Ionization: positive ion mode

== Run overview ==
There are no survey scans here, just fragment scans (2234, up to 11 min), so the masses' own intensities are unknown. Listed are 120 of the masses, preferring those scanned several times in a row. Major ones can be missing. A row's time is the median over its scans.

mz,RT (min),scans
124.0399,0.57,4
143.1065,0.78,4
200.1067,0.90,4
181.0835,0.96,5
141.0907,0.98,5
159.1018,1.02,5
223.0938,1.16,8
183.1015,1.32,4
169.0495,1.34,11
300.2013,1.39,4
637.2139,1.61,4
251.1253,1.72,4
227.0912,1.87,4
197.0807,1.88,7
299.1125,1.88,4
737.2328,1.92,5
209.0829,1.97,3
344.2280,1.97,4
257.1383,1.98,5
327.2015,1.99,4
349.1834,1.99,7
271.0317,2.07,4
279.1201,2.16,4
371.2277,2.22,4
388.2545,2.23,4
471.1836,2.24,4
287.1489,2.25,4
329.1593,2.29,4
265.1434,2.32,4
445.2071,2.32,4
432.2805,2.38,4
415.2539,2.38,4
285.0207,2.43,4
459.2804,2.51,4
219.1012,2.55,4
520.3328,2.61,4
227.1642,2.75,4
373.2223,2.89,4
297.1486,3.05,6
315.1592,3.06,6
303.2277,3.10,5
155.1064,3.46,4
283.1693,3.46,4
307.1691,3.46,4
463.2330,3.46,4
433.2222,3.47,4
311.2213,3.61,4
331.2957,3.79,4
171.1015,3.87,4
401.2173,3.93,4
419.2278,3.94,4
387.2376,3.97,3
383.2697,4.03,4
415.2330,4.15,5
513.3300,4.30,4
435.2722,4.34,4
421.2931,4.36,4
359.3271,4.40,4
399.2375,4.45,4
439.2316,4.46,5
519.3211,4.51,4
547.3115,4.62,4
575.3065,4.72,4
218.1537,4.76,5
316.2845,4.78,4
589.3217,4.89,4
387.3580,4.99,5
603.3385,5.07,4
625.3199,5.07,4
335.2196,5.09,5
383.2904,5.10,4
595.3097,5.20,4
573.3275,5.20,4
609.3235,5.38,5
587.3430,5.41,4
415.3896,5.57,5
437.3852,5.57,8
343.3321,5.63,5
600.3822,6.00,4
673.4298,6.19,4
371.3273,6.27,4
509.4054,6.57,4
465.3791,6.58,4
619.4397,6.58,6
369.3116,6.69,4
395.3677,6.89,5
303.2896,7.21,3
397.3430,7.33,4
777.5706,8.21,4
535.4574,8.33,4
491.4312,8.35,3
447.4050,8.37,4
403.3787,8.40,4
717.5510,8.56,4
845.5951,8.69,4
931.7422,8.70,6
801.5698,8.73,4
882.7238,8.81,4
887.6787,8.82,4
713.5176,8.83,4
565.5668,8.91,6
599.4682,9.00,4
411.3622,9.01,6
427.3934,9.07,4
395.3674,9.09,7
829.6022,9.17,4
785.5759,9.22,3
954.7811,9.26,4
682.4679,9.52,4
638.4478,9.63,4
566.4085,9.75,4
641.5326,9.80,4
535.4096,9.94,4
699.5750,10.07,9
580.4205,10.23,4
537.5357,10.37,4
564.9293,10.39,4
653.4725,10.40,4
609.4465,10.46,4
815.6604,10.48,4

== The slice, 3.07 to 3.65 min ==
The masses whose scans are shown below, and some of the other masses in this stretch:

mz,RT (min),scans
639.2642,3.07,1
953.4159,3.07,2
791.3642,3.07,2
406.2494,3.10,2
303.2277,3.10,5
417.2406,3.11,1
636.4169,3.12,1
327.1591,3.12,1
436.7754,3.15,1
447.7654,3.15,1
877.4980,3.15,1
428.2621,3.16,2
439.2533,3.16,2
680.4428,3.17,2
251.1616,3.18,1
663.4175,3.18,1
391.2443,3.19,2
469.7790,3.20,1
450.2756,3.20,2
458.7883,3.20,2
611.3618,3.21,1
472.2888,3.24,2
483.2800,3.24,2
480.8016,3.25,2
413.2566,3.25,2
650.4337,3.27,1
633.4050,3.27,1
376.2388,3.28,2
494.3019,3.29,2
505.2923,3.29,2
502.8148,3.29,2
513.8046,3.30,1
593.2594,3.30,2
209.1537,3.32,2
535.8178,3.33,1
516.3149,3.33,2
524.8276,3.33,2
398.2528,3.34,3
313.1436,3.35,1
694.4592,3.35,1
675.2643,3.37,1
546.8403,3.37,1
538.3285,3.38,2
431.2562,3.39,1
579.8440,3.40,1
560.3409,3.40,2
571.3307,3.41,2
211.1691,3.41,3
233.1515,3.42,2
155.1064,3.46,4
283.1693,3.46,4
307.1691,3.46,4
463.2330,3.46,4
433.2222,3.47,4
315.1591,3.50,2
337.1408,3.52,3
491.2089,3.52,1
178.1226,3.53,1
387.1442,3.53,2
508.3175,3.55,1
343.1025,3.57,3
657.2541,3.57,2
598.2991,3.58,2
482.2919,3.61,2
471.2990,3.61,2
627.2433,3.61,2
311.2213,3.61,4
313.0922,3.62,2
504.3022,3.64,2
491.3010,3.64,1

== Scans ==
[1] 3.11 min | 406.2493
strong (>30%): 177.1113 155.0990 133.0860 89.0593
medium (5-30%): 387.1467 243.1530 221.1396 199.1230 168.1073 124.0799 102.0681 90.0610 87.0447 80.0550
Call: Small ions: 133.0860 C6H13O3+, 89.0593 C4H9O2+.

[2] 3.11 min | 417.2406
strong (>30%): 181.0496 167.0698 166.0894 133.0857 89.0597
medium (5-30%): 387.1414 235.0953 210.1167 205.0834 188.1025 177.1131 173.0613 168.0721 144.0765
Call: Small ions: 144.0765 C5H10N3O2+, 133.0857 C6H13O3+, 89.0597 C4H9O2+.

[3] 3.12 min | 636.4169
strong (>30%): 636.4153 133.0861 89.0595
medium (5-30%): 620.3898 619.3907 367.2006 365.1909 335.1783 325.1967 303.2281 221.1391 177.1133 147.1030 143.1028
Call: The ion is C28H62NO14+.

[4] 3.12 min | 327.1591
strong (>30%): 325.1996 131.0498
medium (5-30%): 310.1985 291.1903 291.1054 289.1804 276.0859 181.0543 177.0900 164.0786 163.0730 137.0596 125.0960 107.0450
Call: Likely formula C20H22O4 ([M+H]+, ion C20H23O4+). Some main peaks are unassigned, so the spectrum may be mixed.

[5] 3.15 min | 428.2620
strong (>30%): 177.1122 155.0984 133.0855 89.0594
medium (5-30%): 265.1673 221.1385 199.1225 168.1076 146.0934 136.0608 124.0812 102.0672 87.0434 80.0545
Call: Small ions: 89.0594 C4H9O2+, 87.0434 C4H7O2+.

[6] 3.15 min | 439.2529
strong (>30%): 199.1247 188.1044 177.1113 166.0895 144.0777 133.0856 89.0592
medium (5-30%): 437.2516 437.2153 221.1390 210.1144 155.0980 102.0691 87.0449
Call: Small ions: 133.0856 C6H13O3+, 89.0592 C4H9O2+.

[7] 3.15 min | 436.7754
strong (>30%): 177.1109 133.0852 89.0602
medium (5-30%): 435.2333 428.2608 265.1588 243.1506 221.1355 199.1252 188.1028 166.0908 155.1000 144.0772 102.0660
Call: Small ions: 102.0660 C3H8N3O+, 89.0602 C4H9O2+.

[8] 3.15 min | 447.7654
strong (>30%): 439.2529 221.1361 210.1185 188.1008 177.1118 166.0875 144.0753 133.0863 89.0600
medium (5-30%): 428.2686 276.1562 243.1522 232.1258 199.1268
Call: Small ions: 133.0863 C6H13O3+, 89.0600 C4H9O2+.

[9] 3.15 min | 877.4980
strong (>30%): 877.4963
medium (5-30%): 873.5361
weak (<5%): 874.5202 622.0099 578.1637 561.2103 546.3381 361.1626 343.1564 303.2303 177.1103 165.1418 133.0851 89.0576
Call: Best ion formula, uncertain: C38H78NaO20+. This ion alone may not settle the call.

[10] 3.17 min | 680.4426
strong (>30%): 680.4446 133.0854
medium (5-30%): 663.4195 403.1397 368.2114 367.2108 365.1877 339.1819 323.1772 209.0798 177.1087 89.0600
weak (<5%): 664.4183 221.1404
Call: Small ions: 89.0600 C4H9O2+.

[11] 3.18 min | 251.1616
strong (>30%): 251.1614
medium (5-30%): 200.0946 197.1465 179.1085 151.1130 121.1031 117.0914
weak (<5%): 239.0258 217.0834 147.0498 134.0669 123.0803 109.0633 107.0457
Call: Best ion formula, uncertain: C13H24NaO3+.

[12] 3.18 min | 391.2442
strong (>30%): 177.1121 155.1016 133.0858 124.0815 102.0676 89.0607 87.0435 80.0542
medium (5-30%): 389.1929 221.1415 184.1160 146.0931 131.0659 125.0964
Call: Small ions: 133.0858 C6H13O3+, 125.0964 C8H13O+, 87.0435 C4H7O2+.

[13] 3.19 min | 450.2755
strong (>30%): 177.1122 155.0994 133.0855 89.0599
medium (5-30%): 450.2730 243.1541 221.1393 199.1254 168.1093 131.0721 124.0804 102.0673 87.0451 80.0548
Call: Small ions: 133.0855 C6H13O3+, 89.0599 C4H9O2+.

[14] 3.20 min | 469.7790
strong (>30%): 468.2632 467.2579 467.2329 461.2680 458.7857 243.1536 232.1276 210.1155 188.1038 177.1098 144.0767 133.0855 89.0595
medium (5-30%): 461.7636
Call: Small ions: 144.0767 C5H10N3O2+, 133.0855 C6H13O3+, 89.0595 C4H9O2+.

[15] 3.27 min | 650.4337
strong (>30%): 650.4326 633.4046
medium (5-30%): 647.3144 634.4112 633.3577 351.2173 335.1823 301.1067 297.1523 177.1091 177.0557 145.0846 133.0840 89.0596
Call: Neutral losses: NH3 to 633.4046. Small ions: 89.0596 C4H9O2+.

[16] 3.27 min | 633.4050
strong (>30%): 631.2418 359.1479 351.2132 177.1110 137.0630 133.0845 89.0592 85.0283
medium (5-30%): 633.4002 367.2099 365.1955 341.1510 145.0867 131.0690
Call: Small ions: 89.0592 C4H9O2+, 85.0283 C4H5O2+.

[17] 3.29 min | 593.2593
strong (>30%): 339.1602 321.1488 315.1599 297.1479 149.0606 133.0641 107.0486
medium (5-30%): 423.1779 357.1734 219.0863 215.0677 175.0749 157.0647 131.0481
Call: Likely formula C30H40O12 ([M+H]+, ion C30H41O12+).
Chance of each structure for C30H40O12 [M+H]+: O=C(CCc1ccc(O)cc1)CC(CCc1ccc(O)cc1)OC1OC(COC2OCC(CO)C2O)C(O)C(O)C1O, p=39% | other, p=61%
Fragment ions: 321.1488 C21H21O3+ | 315.1599 C19H23O4+ | 297.1479 C19H21O3+ | 219.0863 C9H15O6+ | 175.0749 C11H11O2+ | 157.0647 C11H9O+ | 133.0641 C9H9O+ | 131.0481 C9H7O+ | 107.0486 C7H7O+

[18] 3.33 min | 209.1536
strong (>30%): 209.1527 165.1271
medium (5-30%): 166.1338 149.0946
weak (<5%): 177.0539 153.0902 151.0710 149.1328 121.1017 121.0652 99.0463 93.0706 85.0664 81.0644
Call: The ion is C13H21O2+.
Fragment ions: 209.1527 C13H21O2+ precursor | 165.1271 C11H17O+ (C2H4O lost) | 153.0902 C9H13O2+ (C4H8 lost) | 149.1328 C11H17+ (C2H4O2 lost) | 121.1017 C9H13+ (C4H8O2 lost) | 121.0652 C8H9O+ (C5H12O lost) | 93.0706 C7H9+ (C6H12O2 lost)

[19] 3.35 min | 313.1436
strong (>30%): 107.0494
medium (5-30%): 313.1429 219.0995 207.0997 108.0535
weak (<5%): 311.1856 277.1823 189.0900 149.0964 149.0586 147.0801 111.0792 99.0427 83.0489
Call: Likely formula C19H20O4 ([M+H]+, ion C19H21O4+). This scan alone may not settle the call.
Chance of each structure for C19H20O4 [M+H]+: O=C1CCc2ccc(O)c(c2)-c2cc(ccc2O)CCC(O)C1, p=33% | other, p=67%
Fragment ions: 313.1429 C19H21O4+ precursor | 189.0900 C12H13O2+ (C7H8O2 lost) | 149.0586 C9H9O2+ (C10H12O2 lost) | 107.0494 C7H7O+

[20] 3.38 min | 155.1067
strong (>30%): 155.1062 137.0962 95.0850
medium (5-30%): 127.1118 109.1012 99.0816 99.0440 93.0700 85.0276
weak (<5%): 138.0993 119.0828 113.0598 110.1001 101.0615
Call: Likely formula C9H14O2 ([M+H]+, ion C9H15O2+).
Chance of each structure for C9H14O2 [M+H]+: 5-pent-1-enyloxolan-2-one, CCCC=CC1CCC(=O)O1, p=14% | 5-(3-methylbut-1-enyl)oxolan-2-one, CC(C)C=CC1CCC(=O)O1, p=4% | other, p=82%
Fragment ions: 155.1062 C9H15O2+ precursor | 137.0962 C9H13O+ (H2O lost) | 127.1118 C8H15O+ (CO lost) | 113.0598 C6H9O2+ (C3H6 lost) | 109.1012 C8H13+ (CH2O2 lost) | 99.0440 C5H7O2+ (C4H8 lost) | 95.0850 C7H11+ (C2H4O2 lost) | 93.0700 C7H9+ (C2H6O2 lost) | 85.0276 C4H5O2+ (C5H10 lost)

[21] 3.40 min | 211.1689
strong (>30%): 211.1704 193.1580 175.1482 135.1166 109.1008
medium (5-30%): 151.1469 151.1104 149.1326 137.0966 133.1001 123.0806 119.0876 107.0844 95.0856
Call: The ion is C13H23O2+.
Fragment ions: 211.1704 C13H23O2+ precursor | 193.1580 C13H21O+ (H2O lost) | 175.1482 C13H19+ (2 H2O lost) | 149.1326 C11H17+ (C2H6O2 lost) | 137.0966 C9H13O+ (C4H10O lost) | 135.1166 C10H15+ (C3H8O2 lost) | 133.1001 C10H13+ | 123.0806 C8H11O+ (C5H12O lost) | 109.1008 C8H13+ (C5H10O2 lost) | 95.0856 C7H11+ (C6H12O2 lost)

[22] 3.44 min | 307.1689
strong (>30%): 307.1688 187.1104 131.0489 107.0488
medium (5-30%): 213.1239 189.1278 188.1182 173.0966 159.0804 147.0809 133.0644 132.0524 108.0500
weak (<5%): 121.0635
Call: The ion is C21H23O2+.
Fragment ions: 307.1688 C21H23O2+ precursor | 189.1278 C13H17O+ (C8H6O lost) | 173.0966 C12H13O+ (C9H10O lost) | 159.0804 C11H11O+ (C10H12O lost) | 147.0809 C10H11O+ (C11H12O lost) | 133.0644 C9H9O+ (C12H14O lost) | 131.0489 C9H7O+ (C12H16O lost) | 107.0488 C7H7O+

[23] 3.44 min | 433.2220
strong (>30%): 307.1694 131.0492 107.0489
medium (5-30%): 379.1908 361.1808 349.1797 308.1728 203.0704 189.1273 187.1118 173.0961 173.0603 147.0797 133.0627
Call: Likely formula C24H32O7 ([M+H]+, ion C24H33O7+).
Fragment ions: 379.1908 C24H27O4+ (3 H2O lost) | 361.1808 C24H25O3+ | 349.1797 C23H25O3+ | 307.1694 C21H23O2+ | 203.0704 C12H11O3+ | 189.1273 C13H17O+ | 187.1118 C13H15O+ | 173.0961 C12H13O+ | 173.0603 C11H9O2+ | 147.0797 C10H11O+ | 131.0492 C9H7O+ | 107.0489 C7H7O+

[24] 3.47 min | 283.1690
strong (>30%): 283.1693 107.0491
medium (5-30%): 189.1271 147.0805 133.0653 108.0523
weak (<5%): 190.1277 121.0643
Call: The ion is C19H23O2+.
Fragment ions: 283.1693 C19H23O2+ precursor | 189.1271 C13H17O+ (C6H6O lost) | 147.0805 C10H11O+ (C9H12O lost) | 133.0653 C9H9O+ (C10H14O lost) | 107.0491 C7H7O+ (C12H16O lost)

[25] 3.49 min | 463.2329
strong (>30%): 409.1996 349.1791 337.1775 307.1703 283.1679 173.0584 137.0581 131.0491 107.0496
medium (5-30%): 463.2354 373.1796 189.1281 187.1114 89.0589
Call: Likely formula C25H34O8 ([M+H]+, ion C25H35O8+).
Chance of each structure for C25H34O8 [M+H]+: OCC1OC(OC(CCCCc2ccc(O)cc2)CCc2ccc(O)cc2)C(O)C(O)C1O, p=10% | other, p=90%
Fragment ions: 463.2354 C25H35O8+ precursor | 409.1996 C25H29O5+ (3 H2O lost) | 373.1796 C25H25O3+ | 349.1791 C23H25O3+ | 283.1679 C19H23O2+ (C6H12O6 lost) | 189.1281 C13H17O+ | 187.1114 C13H15O+ | 131.0491 C9H7O+ | 107.0496 C7H7O+ | 89.0589 C4H9O2+

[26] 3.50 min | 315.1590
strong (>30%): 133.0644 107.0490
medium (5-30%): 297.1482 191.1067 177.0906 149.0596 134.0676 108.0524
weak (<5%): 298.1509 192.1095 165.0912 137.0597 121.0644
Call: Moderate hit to Platyphyllonol, O=C(CCc1ccc(O)cc1)CC(O)CCc1ccc(O)cc1; C19H22O4 as [M+H]+. The formula is firmer than the structure. Compound class: Diarylheptanoids.
Fragment ions: 133.0644 C9H9O+ (C10H14O3 lost) | 121.0644 C8H9O+ (C11H14O3 lost) | 107.0490 C7H7O+

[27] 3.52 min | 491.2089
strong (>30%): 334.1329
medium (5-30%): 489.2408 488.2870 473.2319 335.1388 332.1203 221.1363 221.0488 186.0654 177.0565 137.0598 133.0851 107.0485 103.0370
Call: Small ions: 137.0598 C8H9O2+.

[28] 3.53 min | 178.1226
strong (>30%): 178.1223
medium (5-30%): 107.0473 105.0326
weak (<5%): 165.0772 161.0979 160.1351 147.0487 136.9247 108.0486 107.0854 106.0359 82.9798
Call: Best ion formula, uncertain: C11H16NO+.

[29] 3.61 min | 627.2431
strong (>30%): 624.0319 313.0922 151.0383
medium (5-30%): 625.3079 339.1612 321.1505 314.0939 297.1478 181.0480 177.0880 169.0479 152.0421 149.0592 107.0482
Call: Likely formula C33H38O12 ([M+H]+, ion C33H39O12+).
Chance of each structure for C33H38O12 [M+H]+: COc1cc(C(=O)OCC2OC(OC(CCc3ccc(O)cc3)CC(=O)CCc3ccc(O)cc3)C(O)C(O)C2O)ccc1O (in silico), p=15% | other, p=85%
Fragment ions: 313.0922 C14H17O8+ | 297.1478 C19H21O3+ | 151.0383 C8H7O3+ | 149.0592 C9H9O2+ | 107.0482 C7H7O+

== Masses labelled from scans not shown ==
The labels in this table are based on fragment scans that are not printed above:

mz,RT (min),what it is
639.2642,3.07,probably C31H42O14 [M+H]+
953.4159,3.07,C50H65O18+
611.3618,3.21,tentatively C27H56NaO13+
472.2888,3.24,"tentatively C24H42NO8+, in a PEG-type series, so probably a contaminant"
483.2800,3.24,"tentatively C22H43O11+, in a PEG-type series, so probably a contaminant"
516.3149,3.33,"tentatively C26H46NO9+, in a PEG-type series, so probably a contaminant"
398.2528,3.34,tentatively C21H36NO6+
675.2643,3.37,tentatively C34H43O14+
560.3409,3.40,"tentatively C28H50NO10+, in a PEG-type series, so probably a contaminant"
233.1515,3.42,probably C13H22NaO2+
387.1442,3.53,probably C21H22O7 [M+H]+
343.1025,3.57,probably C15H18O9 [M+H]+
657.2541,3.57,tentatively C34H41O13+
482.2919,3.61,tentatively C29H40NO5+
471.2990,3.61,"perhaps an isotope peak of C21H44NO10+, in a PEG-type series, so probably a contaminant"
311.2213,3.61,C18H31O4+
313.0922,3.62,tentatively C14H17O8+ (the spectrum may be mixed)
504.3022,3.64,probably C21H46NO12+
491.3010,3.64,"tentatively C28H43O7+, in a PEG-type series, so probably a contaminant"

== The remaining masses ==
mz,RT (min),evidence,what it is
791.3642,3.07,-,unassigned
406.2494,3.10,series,"likely a PEG-type polymer or detergent, one of a series 44.026 Da apart in neutral mass"
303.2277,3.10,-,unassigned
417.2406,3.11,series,"likely a PEG-type polymer or detergent, one of a series 44.026 Da apart in neutral mass"
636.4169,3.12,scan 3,"probably C28H62NO14+, in a PEG-type series, so probably a contaminant"
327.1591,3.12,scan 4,probably C20H22O4 [M+H]+ (the spectrum may be mixed)
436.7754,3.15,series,"likely a PEG-type polymer or detergent, one of a series 44.026 Da apart in neutral mass"
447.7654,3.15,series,"likely a PEG-type polymer or detergent, one of a series 44.026 Da apart in neutral mass"
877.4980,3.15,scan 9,tentatively C38H78NaO20+
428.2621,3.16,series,"likely a PEG-type polymer or detergent, one of a series 44.026 Da apart in neutral mass"
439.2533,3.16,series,"likely a PEG-type polymer or detergent, one of a series 44.026 Da apart in neutral mass"
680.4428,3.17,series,"likely a PEG-type polymer or detergent, one of a series 44.026 Da apart in neutral mass"
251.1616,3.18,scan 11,tentatively C13H24NaO3+
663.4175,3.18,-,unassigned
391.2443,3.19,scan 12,unassigned
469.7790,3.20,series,"likely a PEG-type polymer or detergent, one of a series 44.026 Da apart in neutral mass"
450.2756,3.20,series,"likely a PEG-type polymer or detergent, one of a series 44.026 Da apart in neutral mass"
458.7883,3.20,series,"likely a PEG-type polymer or detergent, one of a series 44.026 Da apart in neutral mass"
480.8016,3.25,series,"likely a PEG-type polymer or detergent, one of a series 44.026 Da apart in neutral mass"
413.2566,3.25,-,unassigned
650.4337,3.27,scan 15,unassigned
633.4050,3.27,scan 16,unassigned
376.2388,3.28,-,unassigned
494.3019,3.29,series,"likely a PEG-type polymer or detergent, one of a series 44.026 Da apart in neutral mass"
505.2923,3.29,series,"likely a PEG-type polymer or detergent, one of a series 44.026 Da apart in neutral mass"
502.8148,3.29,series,"likely a PEG-type polymer or detergent, one of a series 44.026 Da apart in neutral mass"
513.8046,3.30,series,"likely a PEG-type polymer or detergent, one of a series 44.026 Da apart in neutral mass"
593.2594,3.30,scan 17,probably C30H40O12 [M+H]+
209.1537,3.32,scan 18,C13H21O2+
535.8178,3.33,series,"likely a PEG-type polymer or detergent, one of a series 44.026 Da apart in neutral mass"
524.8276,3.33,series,"likely a PEG-type polymer or detergent, one of a series 44.026 Da apart in neutral mass"
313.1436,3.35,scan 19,probably C19H20O4 [M+H]+
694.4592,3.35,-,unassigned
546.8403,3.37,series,"likely a PEG-type polymer or detergent, one of a series 44.026 Da apart in neutral mass"
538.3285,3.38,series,"likely a PEG-type polymer or detergent, one of a series 44.026 Da apart in neutral mass"
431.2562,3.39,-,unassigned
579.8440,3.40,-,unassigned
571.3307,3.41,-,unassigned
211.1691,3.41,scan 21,C13H23O2+
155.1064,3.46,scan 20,probably C9H14O2 [M+H]+
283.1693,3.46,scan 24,C19H23O2+
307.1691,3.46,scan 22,C21H23O2+
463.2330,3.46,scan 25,probably C25H34O8 [M+H]+
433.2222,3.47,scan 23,probably C24H32O7 [M+H]+
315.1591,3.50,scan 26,"tentatively Platyphyllonol or an isomer, C19H22O4 [M+H]+"
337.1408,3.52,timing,probably [M+Na]+ of the molecule that gives 315.1591 (tentatively Platyphyllonol or an isomer)
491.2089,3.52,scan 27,unassigned
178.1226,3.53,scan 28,tentatively C11H16NO+
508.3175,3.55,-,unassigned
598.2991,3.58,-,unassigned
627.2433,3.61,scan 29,probably C33H38O12 [M+H]+

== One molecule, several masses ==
- At 3.50 min, 2 masses probably come from one molecule, tentatively Platyphyllonol or an isomer (C19H22O4): 315.1591 [M+H]+ and 337.1408 [M+Na]+.